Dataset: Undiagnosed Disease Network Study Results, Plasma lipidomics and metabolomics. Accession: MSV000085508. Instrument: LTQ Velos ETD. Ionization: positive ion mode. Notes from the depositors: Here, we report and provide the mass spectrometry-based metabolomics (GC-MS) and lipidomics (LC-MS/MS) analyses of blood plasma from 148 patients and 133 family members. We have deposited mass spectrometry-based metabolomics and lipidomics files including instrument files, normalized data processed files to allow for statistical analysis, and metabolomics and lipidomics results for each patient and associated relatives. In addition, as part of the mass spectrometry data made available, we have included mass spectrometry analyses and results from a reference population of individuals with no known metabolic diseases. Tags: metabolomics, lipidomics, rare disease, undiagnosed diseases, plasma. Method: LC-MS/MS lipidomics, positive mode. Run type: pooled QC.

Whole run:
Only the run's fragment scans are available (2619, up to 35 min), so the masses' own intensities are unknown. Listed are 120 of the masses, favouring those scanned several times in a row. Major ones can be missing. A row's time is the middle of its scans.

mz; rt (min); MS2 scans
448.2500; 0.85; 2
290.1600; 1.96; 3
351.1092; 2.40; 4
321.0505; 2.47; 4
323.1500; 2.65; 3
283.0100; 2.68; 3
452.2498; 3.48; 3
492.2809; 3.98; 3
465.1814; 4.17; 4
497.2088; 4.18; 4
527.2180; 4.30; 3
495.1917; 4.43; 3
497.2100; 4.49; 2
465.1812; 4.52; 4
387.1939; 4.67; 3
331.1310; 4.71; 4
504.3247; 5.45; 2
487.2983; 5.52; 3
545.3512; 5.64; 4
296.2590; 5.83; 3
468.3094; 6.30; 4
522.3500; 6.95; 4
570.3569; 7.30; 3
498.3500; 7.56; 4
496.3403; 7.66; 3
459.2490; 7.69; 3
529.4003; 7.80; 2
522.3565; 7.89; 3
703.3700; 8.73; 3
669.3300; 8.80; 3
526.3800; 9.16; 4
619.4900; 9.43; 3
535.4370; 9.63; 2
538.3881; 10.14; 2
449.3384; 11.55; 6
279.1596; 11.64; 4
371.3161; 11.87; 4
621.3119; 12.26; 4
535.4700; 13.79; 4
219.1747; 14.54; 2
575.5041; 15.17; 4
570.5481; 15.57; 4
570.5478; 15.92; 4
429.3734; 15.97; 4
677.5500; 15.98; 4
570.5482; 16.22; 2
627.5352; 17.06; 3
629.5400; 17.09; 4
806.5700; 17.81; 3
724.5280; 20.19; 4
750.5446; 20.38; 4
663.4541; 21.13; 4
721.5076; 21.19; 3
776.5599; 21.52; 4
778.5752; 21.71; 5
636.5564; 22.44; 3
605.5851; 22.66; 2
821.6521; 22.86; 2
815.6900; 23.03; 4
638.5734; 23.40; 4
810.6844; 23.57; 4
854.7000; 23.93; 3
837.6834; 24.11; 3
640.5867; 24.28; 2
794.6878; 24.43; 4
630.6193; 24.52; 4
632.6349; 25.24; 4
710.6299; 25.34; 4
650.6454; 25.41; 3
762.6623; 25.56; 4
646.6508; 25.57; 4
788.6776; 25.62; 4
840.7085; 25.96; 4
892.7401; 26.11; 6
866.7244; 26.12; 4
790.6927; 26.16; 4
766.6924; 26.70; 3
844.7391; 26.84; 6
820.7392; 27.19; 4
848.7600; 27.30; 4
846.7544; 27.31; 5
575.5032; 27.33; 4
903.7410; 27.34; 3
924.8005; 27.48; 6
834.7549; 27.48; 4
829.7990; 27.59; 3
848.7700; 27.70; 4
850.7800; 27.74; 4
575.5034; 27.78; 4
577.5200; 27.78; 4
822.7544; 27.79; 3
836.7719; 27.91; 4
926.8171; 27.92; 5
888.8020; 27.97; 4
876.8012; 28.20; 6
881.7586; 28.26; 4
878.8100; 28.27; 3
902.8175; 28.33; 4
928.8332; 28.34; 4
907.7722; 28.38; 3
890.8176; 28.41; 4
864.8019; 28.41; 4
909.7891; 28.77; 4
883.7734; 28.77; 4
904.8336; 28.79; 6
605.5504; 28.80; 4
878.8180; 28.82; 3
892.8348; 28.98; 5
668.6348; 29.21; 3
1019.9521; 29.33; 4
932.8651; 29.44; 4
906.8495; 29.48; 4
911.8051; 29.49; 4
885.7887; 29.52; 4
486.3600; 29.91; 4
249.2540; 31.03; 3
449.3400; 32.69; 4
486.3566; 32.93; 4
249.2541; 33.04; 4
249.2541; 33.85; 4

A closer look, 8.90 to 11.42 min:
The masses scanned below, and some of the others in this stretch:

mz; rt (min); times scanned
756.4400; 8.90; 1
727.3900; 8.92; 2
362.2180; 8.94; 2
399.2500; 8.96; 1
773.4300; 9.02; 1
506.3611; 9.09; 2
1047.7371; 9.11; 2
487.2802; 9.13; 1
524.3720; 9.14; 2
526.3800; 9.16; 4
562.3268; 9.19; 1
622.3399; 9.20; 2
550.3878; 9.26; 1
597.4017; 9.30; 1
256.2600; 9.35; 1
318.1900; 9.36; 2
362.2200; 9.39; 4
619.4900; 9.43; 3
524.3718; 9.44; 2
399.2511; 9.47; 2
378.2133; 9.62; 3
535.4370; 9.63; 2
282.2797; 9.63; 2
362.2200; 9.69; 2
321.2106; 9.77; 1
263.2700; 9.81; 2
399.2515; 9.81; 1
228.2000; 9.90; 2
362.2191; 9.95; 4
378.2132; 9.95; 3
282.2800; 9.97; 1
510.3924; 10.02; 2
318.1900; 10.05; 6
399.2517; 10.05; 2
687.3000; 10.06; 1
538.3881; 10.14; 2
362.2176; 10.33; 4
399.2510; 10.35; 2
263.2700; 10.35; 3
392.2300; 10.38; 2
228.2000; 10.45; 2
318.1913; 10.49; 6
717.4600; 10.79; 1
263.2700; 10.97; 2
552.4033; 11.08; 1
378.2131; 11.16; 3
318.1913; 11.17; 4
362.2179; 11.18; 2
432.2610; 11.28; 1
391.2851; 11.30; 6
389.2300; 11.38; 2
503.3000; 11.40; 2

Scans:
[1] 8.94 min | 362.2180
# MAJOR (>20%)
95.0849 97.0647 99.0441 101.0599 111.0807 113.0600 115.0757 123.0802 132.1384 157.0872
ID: Composition C17H32NO7+; not identified further. (p = 0.97).
Annotated peaks:
  m/z 123.0802 C8H11O+
  m/z 115.0757 C6H11O2+
  m/z 113.0600 C6H9O2+
  m/z 111.0807 C7H11O+
  m/z 101.0599 C5H9O2+
  m/z 99.0441 C5H7O2+
  m/z 97.0647 C6H9O+
  m/z 95.0849 C7H11+

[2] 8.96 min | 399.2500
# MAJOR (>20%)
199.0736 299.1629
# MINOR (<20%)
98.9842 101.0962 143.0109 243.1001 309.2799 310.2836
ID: [M+H]+ of C18H39O7P. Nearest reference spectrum Tri(butoxyethyl)phosphate, C(CCC)OCCOP(=O)(OCCOCCCC)OCCOCCCC; the fit is partial, so an isomer is as likely.
Annotated peaks:
  m/z 299.1629 C12H28O6P+
  m/z 243.1001 C8H20O6P+
  m/z 199.0736 C6H16O5P+
  m/z 143.0109 C2H8O5P+
  m/z 101.0962 C6H13O+
  m/z 98.9842 H4O4P+

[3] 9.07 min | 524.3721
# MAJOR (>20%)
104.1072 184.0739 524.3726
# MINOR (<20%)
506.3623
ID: [M+H]+ of LPC 18:0, C26H54NO7P (rule-based lipid annotation).
Annotated peaks:
  m/z 524.3726 precursor
  m/z 506.3623 C26H53NO6P+
  m/z 184.0739 C5H15NO4P+
  m/z 104.1072 C5H14NO+

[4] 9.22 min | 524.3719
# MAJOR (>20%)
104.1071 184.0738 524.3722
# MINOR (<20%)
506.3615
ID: Fragments are those of a lysophosphatidylcholine. Mass fits LPC 18:0, C26H54NO7P, as [M+H]+.
Annotated peaks:
  m/z 524.3722 precursor
  m/z 506.3615 C26H53NO6P+
  m/z 184.0738 C5H15NO4P+
  m/z 104.1071 C5H14NO+

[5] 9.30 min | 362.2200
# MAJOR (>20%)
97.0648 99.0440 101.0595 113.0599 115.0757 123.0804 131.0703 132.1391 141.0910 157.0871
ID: Composition C17H32NO7+; not identified further. (p = 0.97).
Annotated peaks:
  m/z 157.0871 C8H13O3+
  m/z 141.0910 C8H13O2+
  m/z 131.0703 C6H11O3+
  m/z 123.0804 C8H11O+
  m/z 115.0757 C6H11O2+
  m/z 113.0599 C6H9O2+
  m/z 101.0595 C5H9O2+
  m/z 99.0440 C5H7O2+
  m/z 97.0648 C6H9O+

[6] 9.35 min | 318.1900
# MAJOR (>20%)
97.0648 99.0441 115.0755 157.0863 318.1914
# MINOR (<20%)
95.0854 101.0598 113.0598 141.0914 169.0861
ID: Ion C15H28NO6+, likely [M+NH4]+ of C15H24O6; structure open. (p = 0.93).
Annotated peaks:
  m/z 318.1914 precursor
  m/z 169.0861 C9H13O3+
  m/z 157.0863 C8H13O3+
  m/z 141.0914 C8H13O2+
  m/z 115.0755 C6H11O2+
  m/z 113.0598 C6H9O2+
  m/z 101.0598 C5H9O2+
  m/z 99.0441 C5H7O2+
  m/z 97.0648 C6H9O+
  m/z 95.0854 C7H11+

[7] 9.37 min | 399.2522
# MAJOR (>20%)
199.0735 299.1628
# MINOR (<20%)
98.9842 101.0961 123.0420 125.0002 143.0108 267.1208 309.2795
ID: Tentative: Tri(butoxyethyl)phosphate (C18H39O7P, [M+H]+), CCCCOCCOP(=O)(OCCOCCCC)OCCOCCCC, or a close isomer.
Annotated peaks:
  m/z 299.1628 C12H28O6P+
  m/z 199.0735 C6H16O5P+
  m/z 143.0108 C2H8O5P+
  m/z 125.0002 C2H6O4P+
  m/z 101.0961 C6H13O+
  m/z 98.9842 H4O4P+

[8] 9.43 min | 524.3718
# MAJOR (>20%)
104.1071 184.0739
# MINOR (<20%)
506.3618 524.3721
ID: Level 3: LPC 18:0 | C26H54NO7P | [M+H]+.
Annotated peaks:
  m/z 524.3721 precursor
  m/z 506.3618 C26H53NO6P+
  m/z 184.0739 C5H15NO4P+
  m/z 104.1071 C5H14NO+

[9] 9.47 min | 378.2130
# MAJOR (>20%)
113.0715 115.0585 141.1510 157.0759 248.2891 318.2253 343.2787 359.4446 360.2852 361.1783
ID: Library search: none. Formula: undetermined. By mass alone: 157.0759 C10H9N2+, 113.0715 C5H9N2O+.

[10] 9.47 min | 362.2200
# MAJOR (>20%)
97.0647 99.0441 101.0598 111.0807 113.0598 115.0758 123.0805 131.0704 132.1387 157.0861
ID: Composition C17H32NO7+; not identified further. (p = 0.97).
Annotated peaks:
  m/z 157.0861 C8H13O3+
  m/z 131.0704 C6H11O3+
  m/z 123.0805 C8H11O+
  m/z 115.0758 C6H11O2+
  m/z 113.0598 C6H9O2+
  m/z 111.0807 C7H11O+
  m/z 101.0598 C5H9O2+
  m/z 99.0441 C5H7O2+
  m/z 97.0647 C6H9O+

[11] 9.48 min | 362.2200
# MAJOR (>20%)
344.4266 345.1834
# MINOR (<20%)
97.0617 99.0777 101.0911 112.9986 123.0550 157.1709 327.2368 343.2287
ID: Composition C17H32NO7+; not identified further. This scan alone may not settle the call. Some main peaks are unassigned, so the spectrum may be mixed.

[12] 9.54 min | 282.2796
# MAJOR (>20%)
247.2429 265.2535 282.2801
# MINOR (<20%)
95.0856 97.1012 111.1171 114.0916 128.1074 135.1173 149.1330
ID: A weak lead: FA 18:1 amide, C18H35NO, [M+H]+. (p = 0.53).
Annotated peaks:
  m/z 282.2801 precursor
  m/z 265.2535 C18H33O+
  m/z 247.2429 C18H31+
  m/z 149.1330 C11H17+
  m/z 135.1173 C10H15+
  m/z 128.1074 C7H14NO+
  m/z 114.0916 C6H12NO+
  m/z 111.1171 C8H15+
  m/z 97.1012 C7H13+
  m/z 95.0856 C7H11+

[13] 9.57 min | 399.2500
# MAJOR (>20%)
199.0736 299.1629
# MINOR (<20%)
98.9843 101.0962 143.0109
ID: [M+H]+, C18H39O7P, CCCCOCCOP(=O)(OCCOCCCC)OCCOCCCC, Tri(butoxyethyl)phosphate [level 2].
Annotated peaks:
  m/z 299.1629 C12H28O6P+
  m/z 199.0736 C6H16O5P+
  m/z 143.0109 C2H8O5P+
  m/z 101.0962 C6H13O+
  m/z 98.9843 H4O4P+

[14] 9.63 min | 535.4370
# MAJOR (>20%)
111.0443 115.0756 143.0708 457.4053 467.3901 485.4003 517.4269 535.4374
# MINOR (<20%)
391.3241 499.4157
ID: Ion formula probably C33H59O5+. (p = 0.75).
Annotated peaks:
  m/z 535.4374 precursor
  m/z 517.4269 C33H57O4+
  m/z 499.4157 C33H55O3+
  m/z 485.4003 C32H53O3+
  m/z 467.3901 C32H51O2+
  m/z 457.4053 C31H53O2+
  m/z 143.0708 C7H11O3+
  m/z 115.0756 C6H11O2+
  m/z 111.0443 C6H7O2+

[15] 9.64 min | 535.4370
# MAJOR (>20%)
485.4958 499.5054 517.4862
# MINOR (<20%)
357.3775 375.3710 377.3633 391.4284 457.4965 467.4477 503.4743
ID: Ion formula probably C33H59O5+. This scan alone may not settle the call. Some main peaks are unassigned, so the spectrum may be mixed.

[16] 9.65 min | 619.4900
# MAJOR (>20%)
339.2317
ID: Ion formula probably C36H68NaO6+. This scan alone may not settle the call.

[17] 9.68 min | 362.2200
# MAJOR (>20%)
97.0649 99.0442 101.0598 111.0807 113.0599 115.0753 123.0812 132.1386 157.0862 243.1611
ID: Composition C17H32NO7+; not identified further. (p = 0.97).
Annotated peaks:
  m/z 243.1611 C16H21NO+•
  m/z 157.0862 C8H13O3+
  m/z 123.0812 C8H11O+
  m/z 115.0753 C6H11O2+
  m/z 113.0599 C6H9O2+
  m/z 111.0807 C7H11O+
  m/z 101.0598 C5H9O2+
  m/z 99.0442 C5H7O2+
  m/z 97.0649 C6H9O+

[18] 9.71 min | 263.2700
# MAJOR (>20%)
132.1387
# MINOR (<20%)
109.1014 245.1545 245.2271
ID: Ion formula probably C14H35N2O2+. (p = 0.74).
Annotated peaks:
  m/z 132.1387 C7H18NO+
  m/z 109.1014 C8H13+

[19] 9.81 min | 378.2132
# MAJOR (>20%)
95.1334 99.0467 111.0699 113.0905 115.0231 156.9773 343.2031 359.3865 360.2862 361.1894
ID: Ion formula probably C17H32NO8+. This scan alone may not settle the call.

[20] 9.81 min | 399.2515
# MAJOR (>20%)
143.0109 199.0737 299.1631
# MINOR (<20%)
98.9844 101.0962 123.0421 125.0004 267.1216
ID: C18H39O7P, [M+H]+: Tri(butoxyethyl)phosphate or an isomer (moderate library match). CCCCOCCOP(=O)(OCCOCCCC)OCCOCCCC.
Annotated peaks:
  m/z 299.1631 C12H28O6P+
  m/z 199.0737 C6H16O5P+
  m/z 143.0109 C2H8O5P+
  m/z 125.0004 C2H6O4P+
  m/z 101.0962 C6H13O+
  m/z 98.9844 H4O4P+

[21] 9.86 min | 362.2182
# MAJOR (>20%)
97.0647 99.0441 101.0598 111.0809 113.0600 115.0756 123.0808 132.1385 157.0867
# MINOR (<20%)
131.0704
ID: Composition C17H32NO7+; not identified further. (p = 0.97).
Annotated peaks:
  m/z 157.0867 C8H13O3+
  m/z 131.0704 C6H11O3+
  m/z 123.0808 C8H11O+
  m/z 115.0756 C6H11O2+
  m/z 113.0600 C6H9O2+
  m/z 111.0809 C7H11O+
  m/z 101.0598 C5H9O2+
  m/z 99.0441 C5H7O2+
  m/z 97.0647 C6H9O+

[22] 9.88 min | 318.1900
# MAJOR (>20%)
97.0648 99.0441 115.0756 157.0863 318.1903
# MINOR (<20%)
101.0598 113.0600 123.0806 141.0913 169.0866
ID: Ion C15H28NO6+, likely [M+NH4]+ of C15H24O6; structure open. (p = 0.93).
Annotated peaks:
  m/z 318.1903 precursor
  m/z 169.0866 C9H13O3+
  m/z 157.0863 C8H13O3+
  m/z 141.0913 C8H13O2+
  m/z 123.0806 C8H11O+
  m/z 115.0756 C6H11O2+
  m/z 113.0600 C6H9O2+
  m/z 101.0598 C5H9O2+
  m/z 99.0441 C5H7O2+
  m/z 97.0648 C6H9O+

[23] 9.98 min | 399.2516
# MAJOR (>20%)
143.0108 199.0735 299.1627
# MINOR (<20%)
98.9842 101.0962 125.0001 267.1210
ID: C18H39O7P, [M+H]+: Tri(butoxyethyl)phosphate or an isomer (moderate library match). CCCCOCCOP(=O)(OCCOCCCC)OCCOCCCC.
Annotated peaks:
  m/z 299.1627 C12H28O6P+
  m/z 199.0735 C6H16O5P+
  m/z 143.0108 C2H8O5P+
  m/z 125.0001 C2H6O4P+
  m/z 101.0962 C6H13O+
  m/z 98.9842 H4O4P+

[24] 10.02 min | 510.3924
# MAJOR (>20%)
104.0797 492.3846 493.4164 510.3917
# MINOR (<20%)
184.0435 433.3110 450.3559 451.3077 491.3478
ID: Ion formula probably C26H57NO6P+. This scan alone may not settle the call. Some main peaks are unassigned, so the spectrum may be mixed.

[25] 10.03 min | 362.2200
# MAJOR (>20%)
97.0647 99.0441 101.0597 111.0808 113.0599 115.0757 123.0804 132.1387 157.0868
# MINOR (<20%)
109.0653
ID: Composition C17H32NO7+; not identified further. (p = 0.97).
Annotated peaks:
  m/z 157.0868 C8H13O3+
  m/z 123.0804 C8H11O+
  m/z 115.0757 C6H11O2+
  m/z 113.0599 C6H9O2+
  m/z 111.0808 C7H11O+
  m/z 109.0653 C7H9O+
  m/z 101.0597 C5H9O2+
  m/z 99.0441 C5H7O2+
  m/z 97.0647 C6H9O+

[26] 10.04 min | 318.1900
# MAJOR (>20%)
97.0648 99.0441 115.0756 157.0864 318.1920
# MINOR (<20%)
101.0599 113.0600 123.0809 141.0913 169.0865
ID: Ion C15H28NO6+, likely [M+NH4]+ of C15H24O6; structure open. (p = 0.93).
Annotated peaks:
  m/z 318.1920 precursor
  m/z 169.0865 C9H13O3+
  m/z 157.0864 C8H13O3+
  m/z 141.0913 C8H13O2+
  m/z 123.0809 C8H11O+
  m/z 115.0756 C6H11O2+
  m/z 113.0600 C6H9O2+
  m/z 101.0599 C5H9O2+
  m/z 99.0441 C5H7O2+
  m/z 97.0648 C6H9O+

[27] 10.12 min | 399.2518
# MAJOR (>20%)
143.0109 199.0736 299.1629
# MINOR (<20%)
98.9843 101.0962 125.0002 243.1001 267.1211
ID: Formula C18H39O7P, ion [M+H]+. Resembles Tri(butoxyethyl)phosphate (C(CCC)OCCOP(=O)(OCCOCCCC)OCCOCCCC) but not peak for peak; possibly an isomer.
Annotated peaks:
  m/z 299.1629 C12H28O6P+
  m/z 243.1001 C8H20O6P+
  m/z 199.0736 C6H16O5P+
  m/z 143.0109 C2H8O5P+
  m/z 125.0002 C2H6O4P+
  m/z 101.0962 C6H13O+
  m/z 98.9843 H4O4P+

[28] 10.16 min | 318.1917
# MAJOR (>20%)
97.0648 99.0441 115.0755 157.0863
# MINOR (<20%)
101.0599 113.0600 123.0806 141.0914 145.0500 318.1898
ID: Ion C15H28NO6+, likely [M+NH4]+ of C15H24O6; structure open. (p = 0.93).
Annotated peaks:
  m/z 318.1898 precursor
  m/z 157.0863 C8H13O3+
  m/z 145.0500 C6H9O4+
  m/z 141.0914 C8H13O2+
  m/z 123.0806 C8H11O+
  m/z 115.0755 C6H11O2+
  m/z 113.0600 C6H9O2+
  m/z 101.0599 C5H9O2+
  m/z 99.0441 C5H7O2+
  m/z 97.0648 C6H9O+

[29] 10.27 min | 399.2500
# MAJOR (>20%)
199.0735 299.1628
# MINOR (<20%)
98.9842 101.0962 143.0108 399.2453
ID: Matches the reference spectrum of Tri(butoxyethyl)phosphate. Formula C18H39O7P, ion [M+H]+, structure CCCCOCCOP(=O)(OCCOCCCC)OCCOCCCC. Regioisomers cannot be ruled out by MS2.
Annotated peaks:
  m/z 299.1628 C12H28O6P+
  m/z 199.0735 C6H16O5P+
  m/z 143.0108 C2H8O5P+
  m/z 101.0962 C6H13O+
  m/z 98.9842 H4O4P+

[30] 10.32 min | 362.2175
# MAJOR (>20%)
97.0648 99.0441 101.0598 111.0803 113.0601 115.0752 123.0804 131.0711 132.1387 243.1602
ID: Composition C17H32NO7+; not identified further. (p = 0.97).
Annotated peaks:
  m/z 243.1602 C13H23O4+
  m/z 131.0711 C6H11O3+
  m/z 123.0804 C8H11O+
  m/z 115.0752 C6H11O2+
  m/z 113.0601 C6H9O2+
  m/z 111.0803 C7H11O+
  m/z 101.0598 C5H9O2+
  m/z 99.0441 C5H7O2+
  m/z 97.0648 C6H9O+

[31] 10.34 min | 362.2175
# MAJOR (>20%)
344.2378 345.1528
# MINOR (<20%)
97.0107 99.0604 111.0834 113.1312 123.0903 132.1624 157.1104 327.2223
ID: Composition C17H32NO7+; not identified further. This scan alone may not settle the call. Some main peaks are unassigned, so the spectrum may be mixed.

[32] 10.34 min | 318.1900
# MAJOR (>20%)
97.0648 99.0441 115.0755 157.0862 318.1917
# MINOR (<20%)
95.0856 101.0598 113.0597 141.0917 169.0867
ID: Ion C15H28NO6+, likely [M+NH4]+ of C15H24O6; structure open. (p = 0.93).
Annotated peaks:
  m/z 318.1917 precursor
  m/z 169.0867 C9H13O3+
  m/z 157.0862 C8H13O3+
  m/z 141.0917 C8H13O2+
  m/z 115.0755 C6H11O2+
  m/z 113.0597 C6H9O2+
  m/z 101.0598 C5H9O2+
  m/z 99.0441 C5H7O2+
  m/z 97.0648 C6H9O+
  m/z 95.0856 C7H11+

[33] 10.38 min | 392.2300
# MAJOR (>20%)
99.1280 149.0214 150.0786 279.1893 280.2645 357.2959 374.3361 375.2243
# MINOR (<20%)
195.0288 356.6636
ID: Ion formula probably C18H34NO8+. This scan alone may not settle the call. Some main peaks are unassigned, so the spectrum may be mixed.

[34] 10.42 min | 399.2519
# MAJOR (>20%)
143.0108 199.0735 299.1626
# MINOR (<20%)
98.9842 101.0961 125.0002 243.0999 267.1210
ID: C18H39O7P, [M+H]+: Tri(butoxyethyl)phosphate or an isomer (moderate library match). CCCCOCCOP(=O)(OCCOCCCC)OCCOCCCC.
Annotated peaks:
  m/z 299.1626 C12H28O6P+
  m/z 243.0999 C8H20O6P+
  m/z 199.0735 C6H16O5P+
  m/z 143.0108 C2H8O5P+
  m/z 125.0002 C2H6O4P+
  m/z 101.0961 C6H13O+
  m/z 98.9842 H4O4P+

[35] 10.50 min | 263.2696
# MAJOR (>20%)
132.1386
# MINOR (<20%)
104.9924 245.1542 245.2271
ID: Ion formula probably C14H35N2O2+. (p = 0.74).
Annotated peaks:
  m/z 132.1386 C7H18NO+

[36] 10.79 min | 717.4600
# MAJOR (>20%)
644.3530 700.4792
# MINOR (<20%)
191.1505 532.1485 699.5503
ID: Ion formula probably C42H61N4O6+. This scan alone may not settle the call. Some main peaks are unassigned, so the spectrum may be mixed.

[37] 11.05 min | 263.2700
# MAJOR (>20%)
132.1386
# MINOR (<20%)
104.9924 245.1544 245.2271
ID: Ion formula probably C14H35N2O2+. (p = 0.74).
Annotated peaks:
  m/z 132.1386 C7H18NO+

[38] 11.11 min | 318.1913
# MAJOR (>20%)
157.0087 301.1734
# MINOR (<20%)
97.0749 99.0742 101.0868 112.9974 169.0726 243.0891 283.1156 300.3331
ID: Composition C15H28NO6+; not identified further. This scan alone may not settle the call. Some main peaks are unassigned, so the spectrum may be mixed.

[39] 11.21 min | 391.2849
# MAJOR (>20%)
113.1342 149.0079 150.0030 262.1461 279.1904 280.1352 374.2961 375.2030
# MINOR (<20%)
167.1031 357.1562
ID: Ion formula probably C24H39O4+. Some main peaks are unassigned, so the spectrum may be mixed.

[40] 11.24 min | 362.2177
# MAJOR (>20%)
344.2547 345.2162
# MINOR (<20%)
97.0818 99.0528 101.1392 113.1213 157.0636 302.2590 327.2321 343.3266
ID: Composition C17H32NO7+; not identified further. This scan alone may not settle the call.

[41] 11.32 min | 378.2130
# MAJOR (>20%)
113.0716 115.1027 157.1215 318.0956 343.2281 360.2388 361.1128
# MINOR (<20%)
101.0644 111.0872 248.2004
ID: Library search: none. Formula: undetermined. By mass alone: 113.0716 C5H9N2O+.

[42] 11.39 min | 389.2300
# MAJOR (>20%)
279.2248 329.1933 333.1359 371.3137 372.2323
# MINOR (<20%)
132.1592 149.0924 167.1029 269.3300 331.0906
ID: Ion formula probably C21H34NaO5+.

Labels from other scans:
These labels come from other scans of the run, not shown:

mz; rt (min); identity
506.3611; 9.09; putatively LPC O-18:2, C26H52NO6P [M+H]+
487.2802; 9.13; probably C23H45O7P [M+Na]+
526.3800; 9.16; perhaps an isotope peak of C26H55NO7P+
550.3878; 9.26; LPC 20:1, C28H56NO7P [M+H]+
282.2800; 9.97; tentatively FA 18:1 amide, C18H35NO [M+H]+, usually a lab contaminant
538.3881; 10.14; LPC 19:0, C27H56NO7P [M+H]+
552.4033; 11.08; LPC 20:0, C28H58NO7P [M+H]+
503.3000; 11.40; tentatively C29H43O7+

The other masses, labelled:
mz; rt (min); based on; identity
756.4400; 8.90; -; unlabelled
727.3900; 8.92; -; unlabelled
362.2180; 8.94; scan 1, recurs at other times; C17H32NO7+ (perhaps background, or a peak's tail)
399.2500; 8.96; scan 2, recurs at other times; tentatively Tri(butoxyethyl)phosphate or an isomer, C18H39O7P [M+H]+, usually a lab contaminant (perhaps background, or a peak's tail)
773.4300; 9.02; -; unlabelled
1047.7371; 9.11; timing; probably [2M+H]+ of the molecule that gives 524.3720 (LPC 18:0)
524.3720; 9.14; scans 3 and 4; LPC 18:0, C26H54NO7P [M+H]+
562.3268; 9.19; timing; probably [M+K]+ of the molecule that gives 524.3720 (LPC 18:0)
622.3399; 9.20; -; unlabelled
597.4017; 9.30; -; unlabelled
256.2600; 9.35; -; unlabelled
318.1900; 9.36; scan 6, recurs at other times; probably C15H24O6 [M+NH4]+ (perhaps background, or a peak's tail)
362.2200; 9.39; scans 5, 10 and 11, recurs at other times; C17H32NO7+ (perhaps background, or a peak's tail)
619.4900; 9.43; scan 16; tentatively C36H68NaO6+
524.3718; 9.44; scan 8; LPC 18:0, C26H54NO7P [M+H]+
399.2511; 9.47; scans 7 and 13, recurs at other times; putatively Tri(butoxyethyl)phosphate, C18H39O7P [M+H]+, usually a lab contaminant (perhaps background, or a peak's tail)
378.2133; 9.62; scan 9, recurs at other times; unlabelled (perhaps background, or a peak's tail)
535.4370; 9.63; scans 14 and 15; tentatively C33H59O5+
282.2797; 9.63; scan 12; tentatively FA 18:1 amide, C18H35NO [M+H]+, usually a lab contaminant
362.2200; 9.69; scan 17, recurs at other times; C17H32NO7+ (perhaps background, or a peak's tail)
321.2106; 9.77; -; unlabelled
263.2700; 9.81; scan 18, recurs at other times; tentatively C14H35N2O2+ (perhaps background, or a peak's tail)
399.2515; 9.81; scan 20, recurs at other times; tentatively Tri(butoxyethyl)phosphate or an isomer, C18H39O7P [M+H]+, usually a lab contaminant (perhaps background, or a peak's tail)
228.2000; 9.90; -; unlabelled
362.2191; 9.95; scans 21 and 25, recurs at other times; C17H32NO7+ (perhaps background, or a peak's tail)
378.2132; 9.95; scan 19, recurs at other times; tentatively C17H32NO8+ (perhaps background, or a peak's tail)
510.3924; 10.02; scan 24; tentatively C26H57NO6P+ (the spectrum may be mixed)
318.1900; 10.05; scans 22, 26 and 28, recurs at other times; probably C15H24O6 [M+NH4]+ (perhaps background, or a peak's tail)
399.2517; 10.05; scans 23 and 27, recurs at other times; tentatively Tri(butoxyethyl)phosphate or an isomer, C18H39O7P [M+H]+, usually a lab contaminant (perhaps background, or a peak's tail)
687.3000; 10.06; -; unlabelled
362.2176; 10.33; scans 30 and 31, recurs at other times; C17H32NO7+ (perhaps background, or a peak's tail)
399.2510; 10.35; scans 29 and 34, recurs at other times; putatively Tri(butoxyethyl)phosphate, C18H39O7P [M+H]+, usually a lab contaminant (perhaps background, or a peak's tail)
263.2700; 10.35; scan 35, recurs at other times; tentatively C14H35N2O2+ (perhaps background, or a peak's tail)
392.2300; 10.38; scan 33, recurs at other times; tentatively C18H34NO8+ (the spectrum may be mixed) (perhaps background, or a peak's tail)
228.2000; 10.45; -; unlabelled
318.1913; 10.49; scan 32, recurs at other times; probably C15H24O6 [M+NH4]+ (perhaps background, or a peak's tail)
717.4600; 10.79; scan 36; tentatively C42H61N4O6+ (the spectrum may be mixed)
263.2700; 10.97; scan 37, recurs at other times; tentatively C14H35N2O2+ (perhaps background, or a peak's tail)
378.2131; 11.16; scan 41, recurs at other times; unlabelled (perhaps background, or a peak's tail)
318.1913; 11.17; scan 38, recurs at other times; probably C15H28NO6+ (the spectrum may be mixed) (perhaps background, or a peak's tail)
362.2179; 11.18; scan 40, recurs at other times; probably C17H32NO7+ (perhaps background, or a peak's tail)
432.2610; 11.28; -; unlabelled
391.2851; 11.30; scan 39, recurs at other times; tentatively C24H39O4+ (the spectrum may be mixed) (perhaps background, or a peak's tail)
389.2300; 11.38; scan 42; tentatively C21H34NaO5+

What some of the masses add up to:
- At 9.14 min, 3 masses probably come from one molecule, LPC 18:0 (C26H54NO7P): 524.3720 [M+H]+, 562.3268 [M+K]+ and 1047.7371 [2M+H]+.